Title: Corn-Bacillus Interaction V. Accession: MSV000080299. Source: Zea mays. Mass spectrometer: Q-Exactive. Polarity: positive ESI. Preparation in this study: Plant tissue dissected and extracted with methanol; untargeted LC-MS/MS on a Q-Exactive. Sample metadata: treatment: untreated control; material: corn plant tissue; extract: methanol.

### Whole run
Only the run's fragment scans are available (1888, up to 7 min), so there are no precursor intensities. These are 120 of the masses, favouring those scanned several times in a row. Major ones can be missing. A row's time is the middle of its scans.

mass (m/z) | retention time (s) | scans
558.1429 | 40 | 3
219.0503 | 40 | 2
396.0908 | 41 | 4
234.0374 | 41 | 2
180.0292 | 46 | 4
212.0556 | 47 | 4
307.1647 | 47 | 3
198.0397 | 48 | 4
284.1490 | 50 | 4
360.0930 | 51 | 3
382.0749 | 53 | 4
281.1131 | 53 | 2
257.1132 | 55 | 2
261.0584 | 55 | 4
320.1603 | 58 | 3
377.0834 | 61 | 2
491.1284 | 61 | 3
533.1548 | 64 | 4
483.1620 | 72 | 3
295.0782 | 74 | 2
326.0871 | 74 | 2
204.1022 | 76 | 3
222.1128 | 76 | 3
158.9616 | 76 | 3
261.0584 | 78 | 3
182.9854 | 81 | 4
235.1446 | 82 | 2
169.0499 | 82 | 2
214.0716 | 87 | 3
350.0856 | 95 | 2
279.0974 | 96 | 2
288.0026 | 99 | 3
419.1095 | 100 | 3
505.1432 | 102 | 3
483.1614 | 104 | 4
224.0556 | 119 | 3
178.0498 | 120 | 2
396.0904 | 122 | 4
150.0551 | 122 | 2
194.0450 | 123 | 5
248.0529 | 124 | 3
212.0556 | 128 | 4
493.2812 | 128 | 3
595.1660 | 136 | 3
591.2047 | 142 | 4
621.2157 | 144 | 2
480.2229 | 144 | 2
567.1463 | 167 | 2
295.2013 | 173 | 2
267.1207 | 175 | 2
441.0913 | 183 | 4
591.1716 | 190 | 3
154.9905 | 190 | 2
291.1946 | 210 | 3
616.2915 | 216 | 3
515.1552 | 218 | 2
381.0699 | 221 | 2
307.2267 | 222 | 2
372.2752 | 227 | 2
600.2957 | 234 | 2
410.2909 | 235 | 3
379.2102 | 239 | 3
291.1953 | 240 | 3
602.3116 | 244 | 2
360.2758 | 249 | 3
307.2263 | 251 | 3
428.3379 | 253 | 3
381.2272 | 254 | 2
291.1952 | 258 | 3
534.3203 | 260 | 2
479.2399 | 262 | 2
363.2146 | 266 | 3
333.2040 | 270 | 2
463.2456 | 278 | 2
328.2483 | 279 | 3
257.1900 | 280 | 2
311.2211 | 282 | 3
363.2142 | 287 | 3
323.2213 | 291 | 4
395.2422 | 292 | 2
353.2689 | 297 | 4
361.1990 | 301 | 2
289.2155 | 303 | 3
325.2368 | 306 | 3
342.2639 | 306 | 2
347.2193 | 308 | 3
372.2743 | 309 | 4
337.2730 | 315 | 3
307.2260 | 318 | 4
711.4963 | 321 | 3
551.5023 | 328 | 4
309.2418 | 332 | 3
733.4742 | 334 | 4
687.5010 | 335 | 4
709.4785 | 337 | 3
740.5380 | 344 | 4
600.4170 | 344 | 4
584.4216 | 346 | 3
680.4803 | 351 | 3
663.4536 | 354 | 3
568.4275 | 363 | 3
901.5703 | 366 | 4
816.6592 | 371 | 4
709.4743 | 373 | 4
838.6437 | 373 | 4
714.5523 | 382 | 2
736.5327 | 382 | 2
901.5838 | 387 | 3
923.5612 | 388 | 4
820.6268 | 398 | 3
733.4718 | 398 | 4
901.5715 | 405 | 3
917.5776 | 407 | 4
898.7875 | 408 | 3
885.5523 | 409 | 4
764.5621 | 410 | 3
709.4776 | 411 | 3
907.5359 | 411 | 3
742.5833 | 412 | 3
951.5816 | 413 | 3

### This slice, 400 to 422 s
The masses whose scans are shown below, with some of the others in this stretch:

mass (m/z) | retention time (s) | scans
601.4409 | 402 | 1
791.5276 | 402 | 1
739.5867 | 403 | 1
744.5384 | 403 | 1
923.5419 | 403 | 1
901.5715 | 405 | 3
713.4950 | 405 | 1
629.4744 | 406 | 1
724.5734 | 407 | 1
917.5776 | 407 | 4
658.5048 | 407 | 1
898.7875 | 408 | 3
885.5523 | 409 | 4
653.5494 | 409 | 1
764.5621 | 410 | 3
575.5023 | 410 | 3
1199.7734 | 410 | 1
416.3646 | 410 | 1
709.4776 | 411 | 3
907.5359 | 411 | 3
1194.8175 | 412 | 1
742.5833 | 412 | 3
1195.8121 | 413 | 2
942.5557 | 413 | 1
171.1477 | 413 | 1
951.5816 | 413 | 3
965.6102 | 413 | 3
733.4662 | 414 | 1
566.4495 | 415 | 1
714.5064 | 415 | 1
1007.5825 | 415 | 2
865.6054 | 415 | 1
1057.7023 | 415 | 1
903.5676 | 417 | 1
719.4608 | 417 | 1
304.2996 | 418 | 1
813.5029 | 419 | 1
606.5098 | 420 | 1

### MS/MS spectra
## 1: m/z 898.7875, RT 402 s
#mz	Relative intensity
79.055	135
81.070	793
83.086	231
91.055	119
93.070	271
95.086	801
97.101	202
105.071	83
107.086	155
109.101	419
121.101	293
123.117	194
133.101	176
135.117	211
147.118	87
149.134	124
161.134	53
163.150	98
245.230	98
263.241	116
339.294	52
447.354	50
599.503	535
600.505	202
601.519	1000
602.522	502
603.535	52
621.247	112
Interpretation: Lipid: TG 54:5 (C57H100O6, [M+NH4]+).
Peak formulas, by exact mass:
- m/z 603.535 C39H71O4+
- m/z 601.519 C39H69O4+
- m/z 599.503 C39H67O4+
- m/z 147.118 C11H15+
- m/z 135.117 C10H15+
- m/z 133.101 C10H13+
- m/z 123.117 C9H15+
- m/z 121.101 C9H13+
- m/z 109.101 C8H13+
- m/z 107.086 C8H11+
- m/z 105.071 C8H9+
- m/z 97.101 C7H13+
- m/z 95.086 C7H11+
- m/z 93.070 C7H9+
- m/z 91.055 C7H7+
- m/z 83.086 C6H11+
- m/z 81.070 C6H9+
- m/z 79.055 C6H7+

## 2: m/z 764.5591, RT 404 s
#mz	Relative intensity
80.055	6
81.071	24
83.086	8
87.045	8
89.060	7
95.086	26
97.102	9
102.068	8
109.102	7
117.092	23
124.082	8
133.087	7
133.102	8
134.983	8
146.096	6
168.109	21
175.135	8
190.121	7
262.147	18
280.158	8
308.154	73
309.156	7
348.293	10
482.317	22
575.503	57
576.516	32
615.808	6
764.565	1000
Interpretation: A weak lead: HexCer 36:2;O3, C42H79NO9, [M+Na]+. This scan alone may not settle the call. Estimated probability 0.59.
Peak formulas, by exact mass:
- m/z 764.565 precursor
- m/z 190.121 C10H17NNaO+
- m/z 175.135 C12H17N+•
- m/z 146.096 C10H12N+
- m/z 133.102 C10H13+
- m/z 109.102 C8H13+
- m/z 97.102 C7H13+
- m/z 95.086 C7H11+
- m/z 87.045 C4H7O2+
- m/z 83.086 C6H11+
- m/z 81.071 C6H9+

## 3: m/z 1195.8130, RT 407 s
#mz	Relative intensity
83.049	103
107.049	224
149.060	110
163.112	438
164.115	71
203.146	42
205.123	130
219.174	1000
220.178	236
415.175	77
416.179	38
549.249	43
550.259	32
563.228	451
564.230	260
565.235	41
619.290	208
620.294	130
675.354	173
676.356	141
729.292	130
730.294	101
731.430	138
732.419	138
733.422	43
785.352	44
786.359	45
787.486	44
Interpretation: [M+NH4]+ of C73H108O12; best candidate, uncertain: Antioxidant 1010, CC(C)(C)c1cc(CCC(=O)OCC(COC(=O)CCc2cc(C(C)(C)C)c(O)c(C(C)(C)C)c2)(COC(=O)CCc2cc(C(C)(C)C)c(O)c(C(C)(C)C)c2)COC(=O)CCc2cc(C(C)(C)C)c(O)c(C(C)(C)C)c2)cc(C(C)(C)C)c1O. The selected precursor is its M+1 isotope peak. Estimated probability 0.57.

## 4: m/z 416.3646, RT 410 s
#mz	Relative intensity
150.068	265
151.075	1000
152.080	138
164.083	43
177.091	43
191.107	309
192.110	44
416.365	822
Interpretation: Candidate ion formulas, none certain: C24H51NO2P+, score 0.09.

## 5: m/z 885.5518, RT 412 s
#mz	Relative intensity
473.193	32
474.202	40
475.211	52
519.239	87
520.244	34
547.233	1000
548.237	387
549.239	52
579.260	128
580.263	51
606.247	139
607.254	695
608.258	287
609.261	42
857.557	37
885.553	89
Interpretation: C55H73N4O6+; most likely C55H72N4O6 as [M+H]+. No structure assigned. Estimated probability 0.89. Likely class: Tetrapyrroles and derivatives.
Peak formulas, by exact mass:
- m/z 885.553 precursor
- m/z 607.254 C35H35N4O6+
- m/z 606.247 C35H34N4O6+•
- m/z 579.260 C34H35N4O5+
- m/z 547.233 C33H31N4O4+
- m/z 519.239 C32H31N4O3+

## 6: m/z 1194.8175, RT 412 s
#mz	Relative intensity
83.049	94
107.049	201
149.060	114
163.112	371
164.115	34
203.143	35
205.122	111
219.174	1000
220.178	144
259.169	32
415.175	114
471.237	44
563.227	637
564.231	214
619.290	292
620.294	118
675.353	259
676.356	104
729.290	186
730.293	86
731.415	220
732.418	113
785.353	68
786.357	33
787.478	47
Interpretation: Likely Antioxidant 1010, CC(C)(C)c1cc(CCC(=O)OCC(COC(=O)CCc2cc(C(C)(C)C)c(O)c(C(C)(C)C)c2)(COC(=O)CCc2cc(C(C)(C)C)c(O)c(C(C)(C)C)c2)COC(=O)CCc2cc(C(C)(C)C)c(O)c(C(C)(C)C)c2)cc(C(C)(C)C)c1O (C73H108O12, [M+NH4]+). Estimated probability 0.84.
Peak formulas, by exact mass:
- m/z 787.478 C48H67O9+
- m/z 785.353 C45H53O12+
- m/z 732.418 C44H60O9+•
- m/z 731.415 C44H59O9+
- m/z 729.290 C41H45O12+
- m/z 675.353 C40H51O9+
- m/z 471.237 C27H35O7+
- m/z 415.175 C23H27O7+
- m/z 219.174 C15H23O+
- m/z 205.122 C13H17O2+
- m/z 163.112 C11H15O+
- m/z 149.060 C9H9O2+
- m/z 107.049 C7H7O+ hydroxybenzyl
- m/z 83.049 C5H7O+
Ranked candidates for C73H108O12 [M+NH4]+:
- Antioxidant 1010, CC(C)(C)c1cc(CCC(=O)OCC(COC(=O)CCc2cc(C(C)(C)C)c(O)c(C(C)(C)C)c2)(COC(=O)CCc2cc(C(C)(C)C)c(O)c(C(C)(C)C)c2)COC(=O)CCc2cc(C(C)(C)C)c(O)c(C(C)(C)C)c2)cc(C(C)(C)C)c1O, p=0.84
- something else, p=0.16

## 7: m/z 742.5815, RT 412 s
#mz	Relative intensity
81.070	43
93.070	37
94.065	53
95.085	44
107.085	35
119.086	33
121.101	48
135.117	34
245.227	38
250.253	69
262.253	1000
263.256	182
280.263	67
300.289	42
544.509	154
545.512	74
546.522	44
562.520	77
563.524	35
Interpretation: Elutes with scan 2, and the two masses fit one molecule, C42H79NO9, as [M+Na]+ there and [M+H]+ here. [M+H]+ of HexCer 36:2;O3, C42H79NO9. Estimated probability 0.97.
Peak formulas, by exact mass:
- m/z 562.520 C36H68NO3+ loss of C6H12O6
- m/z 546.522 C36H68NO2+ loss of C6H12O7
- m/z 544.509 C36H66NO2+ loss of C6H14O7
- m/z 300.289 C18H38NO2+
- m/z 280.263 C18H34NO+
- m/z 262.253 C18H32N+
- m/z 250.253 C17H32N+
- m/z 121.101 C9H13+
- m/z 95.085 C7H11+
- m/z 94.065 C6H8N+
- m/z 81.070 C6H9+

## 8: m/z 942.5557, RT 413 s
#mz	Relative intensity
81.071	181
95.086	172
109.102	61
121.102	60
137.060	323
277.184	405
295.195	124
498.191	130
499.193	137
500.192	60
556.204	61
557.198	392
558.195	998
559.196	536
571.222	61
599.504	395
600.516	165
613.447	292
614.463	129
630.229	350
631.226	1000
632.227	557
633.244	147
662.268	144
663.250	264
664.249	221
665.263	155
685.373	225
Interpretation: Low-mass fragments fit 121.102 C9H13+, 109.102 C8H13+, 95.086 C7H11+, 81.071 C6H9+.

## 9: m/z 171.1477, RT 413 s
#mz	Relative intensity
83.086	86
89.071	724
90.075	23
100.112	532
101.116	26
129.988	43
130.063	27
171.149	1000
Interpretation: C9H19N2O+; most likely C9H18N2O as [M+H]+. No structure assigned. Estimated probability 0.89.
Peak formulas, by exact mass:
- m/z 171.149 precursor
- m/z 100.112 C6H14N+ loss of C3H5NO
- m/z 89.071 C3H9N2O+ loss of C6H10
- m/z 83.086 C6H11+ loss of C3H8N2O

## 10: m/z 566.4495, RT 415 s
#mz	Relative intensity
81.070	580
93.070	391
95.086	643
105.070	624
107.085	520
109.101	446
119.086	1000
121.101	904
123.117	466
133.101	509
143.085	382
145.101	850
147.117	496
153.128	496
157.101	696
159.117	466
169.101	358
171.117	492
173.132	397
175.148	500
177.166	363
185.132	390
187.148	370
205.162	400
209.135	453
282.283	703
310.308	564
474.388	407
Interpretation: Low-mass fragments fit 173.132 C13H17+, 171.117 C13H15+, 169.101 C13H13+, 159.117 C12H15+, 157.101 C12H13+, 147.117 C11H15+, 145.101 C11H13+, 143.085 C11H11+, 133.101 C10H13+, 123.117 C9H15+, 121.101 C9H13+, 119.086 C9H11+, 109.101 C8H13+, 107.085 C8H11+, 105.070 C8H9+, 95.086 C7H11+, 93.070 C7H9+, 81.070 C6H9+.

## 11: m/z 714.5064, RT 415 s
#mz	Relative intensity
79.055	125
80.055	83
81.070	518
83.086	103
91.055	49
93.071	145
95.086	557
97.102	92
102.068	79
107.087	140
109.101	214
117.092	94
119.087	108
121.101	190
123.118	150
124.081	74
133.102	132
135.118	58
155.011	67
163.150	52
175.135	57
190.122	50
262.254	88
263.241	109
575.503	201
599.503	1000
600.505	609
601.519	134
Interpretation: Tentative composition C39H73NO8P+. Estimated probability 0.83.
Peak formulas, by exact mass:
- m/z 575.503 C37H67O4+ loss of C2H6NO4P
- m/z 262.254 C18H32N+
- m/z 190.122 C12H16NO+
- m/z 155.011 C3H8O5P+
- m/z 135.118 C10H15+
- m/z 123.118 C9H15+
- m/z 121.101 C9H13+
- m/z 119.087 C9H11+
- m/z 117.092 C6H13O2+
- m/z 109.101 C8H13+
- m/z 107.087 C8H11+
- m/z 97.102 C7H13+
- m/z 95.086 C7H11+
- m/z 93.071 C7H9+
- m/z 91.055 C7H7+
- m/z 83.086 C6H11+
- m/z 81.070 C6H9+
- m/z 79.055 C6H7+

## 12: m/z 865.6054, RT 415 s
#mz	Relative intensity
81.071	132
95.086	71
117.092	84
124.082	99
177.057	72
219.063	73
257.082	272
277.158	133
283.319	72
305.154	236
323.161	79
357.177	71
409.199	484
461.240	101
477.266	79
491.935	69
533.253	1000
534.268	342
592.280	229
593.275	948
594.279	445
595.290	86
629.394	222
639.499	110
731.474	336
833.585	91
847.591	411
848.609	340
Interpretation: Losses from the precursor: H2O to 847.591. Low-mass fragments fit 95.086 C7H11+, 81.071 C6H9+.

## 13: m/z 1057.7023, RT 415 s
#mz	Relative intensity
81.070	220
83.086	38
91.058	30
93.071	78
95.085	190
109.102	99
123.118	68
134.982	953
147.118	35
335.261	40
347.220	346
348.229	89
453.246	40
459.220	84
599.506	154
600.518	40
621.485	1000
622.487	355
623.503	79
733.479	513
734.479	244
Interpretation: Low-mass fragments fit 123.118 C9H15+, 109.102 C8H13+, 95.085 C7H11+, 93.071 C7H9+, 81.070 C6H9+.

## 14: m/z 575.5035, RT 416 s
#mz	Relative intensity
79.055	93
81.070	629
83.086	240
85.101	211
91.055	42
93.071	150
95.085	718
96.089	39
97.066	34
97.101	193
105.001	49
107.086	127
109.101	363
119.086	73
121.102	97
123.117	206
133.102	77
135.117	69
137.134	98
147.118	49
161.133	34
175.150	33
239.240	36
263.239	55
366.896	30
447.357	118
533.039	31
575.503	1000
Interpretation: Candidate ion formulas, none certain: C37H67O4+, score 0.83. If right, neutral C37H66O4, [M+H]+. If C37H67O4+: fragment formulas: 263.239 C18H31O+, 161.133 C12H17+, 135.117 C10H15+, 133.102 C10H13+, 123.117 C9H15+, 121.102 C9H13+, 119.086 C9H11+, 109.101 C8H13+, 107.086 C8H11+, 97.101 C7H13+, 97.066 C6H9O+, 95.085 C7H11+, 93.071 C7H9+, 91.055 C7H7+, 85.101 C6H13+, 83.086 C6H11+, 81.070 C6H9+, 79.055 C6H7+.

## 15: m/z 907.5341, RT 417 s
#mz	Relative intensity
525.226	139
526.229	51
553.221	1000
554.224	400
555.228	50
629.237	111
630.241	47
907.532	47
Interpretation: Appears at about the same time as scan 5, and together they fit one molecule, C55H72N4O6, as [M+H]+ there and [M+Na]+ here. So this ion is probably C55H72N4NaO6+.
Ranked candidates for C55H72N4O6 [M+Na]+:
- Pheophytin-b, C=Cc1c(C)c2cc3nc(c4c5[nH]c(cc6nc(cc1[nH]2)C(C=O)=C6CC)c(C)c5C(=O)C4C(=O)OC)C(CCC(=O)OCC=C(C)CCCC(C)CCCC(C)CCCC(C)C)C3C, p=0.13
- something else, p=0.87

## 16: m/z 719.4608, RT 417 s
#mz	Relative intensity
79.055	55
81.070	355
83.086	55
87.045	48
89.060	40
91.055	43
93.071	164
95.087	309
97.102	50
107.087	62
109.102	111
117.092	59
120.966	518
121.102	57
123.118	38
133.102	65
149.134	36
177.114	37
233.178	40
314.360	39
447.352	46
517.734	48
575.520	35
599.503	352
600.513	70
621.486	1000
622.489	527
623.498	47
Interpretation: Tentative composition C39H69NaO8P+. Estimated probability 0.55.
Peak formulas, by exact mass:
- m/z 623.498 C39H68NaO4+ loss of HO4P
- m/z 622.489 C39H67NaO4+•
- m/z 621.486 C39H66NaO4+ loss of H3PO4
- m/z 599.503 C37H68NaO4+ loss of C2HO4P
- m/z 133.102 C10H13+
- m/z 121.102 C9H13+
- m/z 117.092 C6H13O2+
- m/z 109.102 C8H13+
- m/z 107.087 C8H11+
- m/z 97.102 C7H13+
- m/z 95.087 C7H11+
- m/z 93.071 C7H9+
- m/z 91.055 C7H7+
- m/z 87.045 C4H7O2+
- m/z 83.086 C6H11+
- m/z 81.070 C6H9+
- m/z 79.055 C6H7+

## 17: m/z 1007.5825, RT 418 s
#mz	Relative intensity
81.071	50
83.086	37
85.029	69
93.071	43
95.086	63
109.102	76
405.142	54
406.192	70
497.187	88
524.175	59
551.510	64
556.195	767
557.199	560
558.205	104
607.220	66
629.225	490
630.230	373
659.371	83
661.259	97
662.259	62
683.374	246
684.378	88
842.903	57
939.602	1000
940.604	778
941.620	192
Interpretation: Low-mass fragments fit 95.086 C7H11+, 85.029 C4H5O2+.

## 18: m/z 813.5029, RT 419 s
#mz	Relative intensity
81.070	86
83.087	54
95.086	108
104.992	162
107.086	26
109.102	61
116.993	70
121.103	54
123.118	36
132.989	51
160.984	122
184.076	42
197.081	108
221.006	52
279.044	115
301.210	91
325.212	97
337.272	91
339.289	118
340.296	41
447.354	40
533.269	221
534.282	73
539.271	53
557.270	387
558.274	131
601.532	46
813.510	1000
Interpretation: Low-mass fragments fit 123.118 C9H15+, 109.102 C8H13+, 107.086 C8H11+, 95.086 C7H11+, 83.087 C6H11+, 81.070 C6H9+.

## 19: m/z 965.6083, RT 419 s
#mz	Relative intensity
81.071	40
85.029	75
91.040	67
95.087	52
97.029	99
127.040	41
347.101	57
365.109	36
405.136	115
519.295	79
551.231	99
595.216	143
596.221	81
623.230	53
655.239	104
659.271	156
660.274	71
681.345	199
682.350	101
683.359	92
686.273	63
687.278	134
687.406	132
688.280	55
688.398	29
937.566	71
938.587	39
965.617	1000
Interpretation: Tentative composition C51H91NaO13P+. This scan alone may not settle the call.

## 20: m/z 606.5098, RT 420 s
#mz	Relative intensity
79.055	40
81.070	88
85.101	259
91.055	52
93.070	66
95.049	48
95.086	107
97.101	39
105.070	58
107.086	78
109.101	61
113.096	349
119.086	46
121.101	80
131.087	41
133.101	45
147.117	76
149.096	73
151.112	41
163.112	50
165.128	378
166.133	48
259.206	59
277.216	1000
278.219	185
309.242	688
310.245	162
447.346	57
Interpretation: C37H68NO5+; most likely C37H64O5 as [M+NH4]+. No structure assigned. Estimated probability 0.79. Likely class: Glycerolipids.
Peak formulas, by exact mass:
- m/z 447.346 C28H47O4+ loss of C9H21NO
- m/z 309.242 C19H33O3+
- m/z 277.216 C18H29O2+
- m/z 259.206 C18H27O+
- m/z 165.128 C11H17O+
- m/z 163.112 C11H15O+
- m/z 151.112 C10H15O+
- m/z 149.096 C10H13O+
- m/z 147.117 C11H15+
- m/z 133.101 C10H13+
- m/z 121.101 C9H13+
- m/z 119.086 C9H11+
- m/z 113.096 C7H13O+
- m/z 109.101 C8H13+
- m/z 107.086 C8H11+
- m/z 105.070 C8H9+
- m/z 95.086 C7H11+
- m/z 95.049 C6H7O+
- m/z 93.070 C7H9+
- m/z 91.055 C7H7+
- m/z 85.101 C6H13+
- m/z 81.070 C6H9+

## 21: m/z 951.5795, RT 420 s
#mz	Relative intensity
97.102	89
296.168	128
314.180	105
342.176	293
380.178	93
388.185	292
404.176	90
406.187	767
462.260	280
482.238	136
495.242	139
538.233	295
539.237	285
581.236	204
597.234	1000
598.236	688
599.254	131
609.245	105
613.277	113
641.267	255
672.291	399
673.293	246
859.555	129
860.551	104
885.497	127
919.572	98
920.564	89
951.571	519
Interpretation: Low-mass fragments fit 97.102 C7H13+.

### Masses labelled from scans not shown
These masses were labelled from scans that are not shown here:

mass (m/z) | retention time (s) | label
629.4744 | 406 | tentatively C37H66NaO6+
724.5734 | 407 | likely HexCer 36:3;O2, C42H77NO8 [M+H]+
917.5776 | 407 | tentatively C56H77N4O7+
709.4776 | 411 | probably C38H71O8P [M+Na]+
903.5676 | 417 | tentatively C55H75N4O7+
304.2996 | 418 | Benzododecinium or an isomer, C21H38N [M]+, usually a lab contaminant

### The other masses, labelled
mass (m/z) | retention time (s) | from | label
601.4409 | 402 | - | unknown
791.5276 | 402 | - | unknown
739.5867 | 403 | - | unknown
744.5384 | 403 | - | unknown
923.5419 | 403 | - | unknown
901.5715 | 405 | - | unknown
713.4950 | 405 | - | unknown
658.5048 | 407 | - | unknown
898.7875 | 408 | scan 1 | TG 54:5, C57H100O6 [M+NH4]+
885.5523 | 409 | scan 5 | probably C55H72N4O6 [M+H]+
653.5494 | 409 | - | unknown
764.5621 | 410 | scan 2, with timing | probably [M+Na]+ of the molecule that gives 742.5833 (HexCer 36:2;O3)
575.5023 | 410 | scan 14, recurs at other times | unknown (perhaps background, or a peak's tail)
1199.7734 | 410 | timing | probably [M+Na]+ of the molecule that gives 1194.8175 (likely Antioxidant 1010), usually a lab contaminant
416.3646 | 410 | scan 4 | unknown
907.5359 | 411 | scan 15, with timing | probably [M+Na]+ of the molecule that gives 885.5523 (C55H72N4O6)
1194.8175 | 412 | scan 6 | likely Antioxidant 1010, C73H108O12 [M+NH4]+, usually a lab contaminant
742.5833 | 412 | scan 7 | HexCer 36:2;O3, C42H79NO9 [M+H]+
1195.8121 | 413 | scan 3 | perhaps an isotope peak of C73H112NO12+
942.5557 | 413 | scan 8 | unknown
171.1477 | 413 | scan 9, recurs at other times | probably C9H18N2O [M+H]+ (perhaps background, or a peak's tail)
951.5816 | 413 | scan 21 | unknown
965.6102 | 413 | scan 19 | tentatively C51H91NaO13P+
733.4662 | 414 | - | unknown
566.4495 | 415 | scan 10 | unknown
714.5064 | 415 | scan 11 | tentatively C39H73NO8P+
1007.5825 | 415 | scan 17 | unknown
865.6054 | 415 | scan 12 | unknown
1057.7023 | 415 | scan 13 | unknown
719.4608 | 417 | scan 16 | tentatively C39H69NaO8P+
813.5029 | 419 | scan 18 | unknown
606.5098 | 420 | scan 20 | probably C37H64O5 [M+NH4]+

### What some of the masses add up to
- At 409 s, 2 masses probably come from one molecule, C55H72N4O6: 885.5523 [M+H]+ and 907.5359 [M+Na]+.
- At 412 s, 2 masses probably come from one molecule, likely Antioxidant 1010 (C73H108O12), usually a lab contaminant: 1194.8175 [M+NH4]+ and 1199.7734 [M+Na]+.
- At 412 s, 2 masses probably come from one molecule, HexCer 36:2;O3 (C42H79NO9): 742.5833 [M+H]+ and 764.5621 [M+Na]+.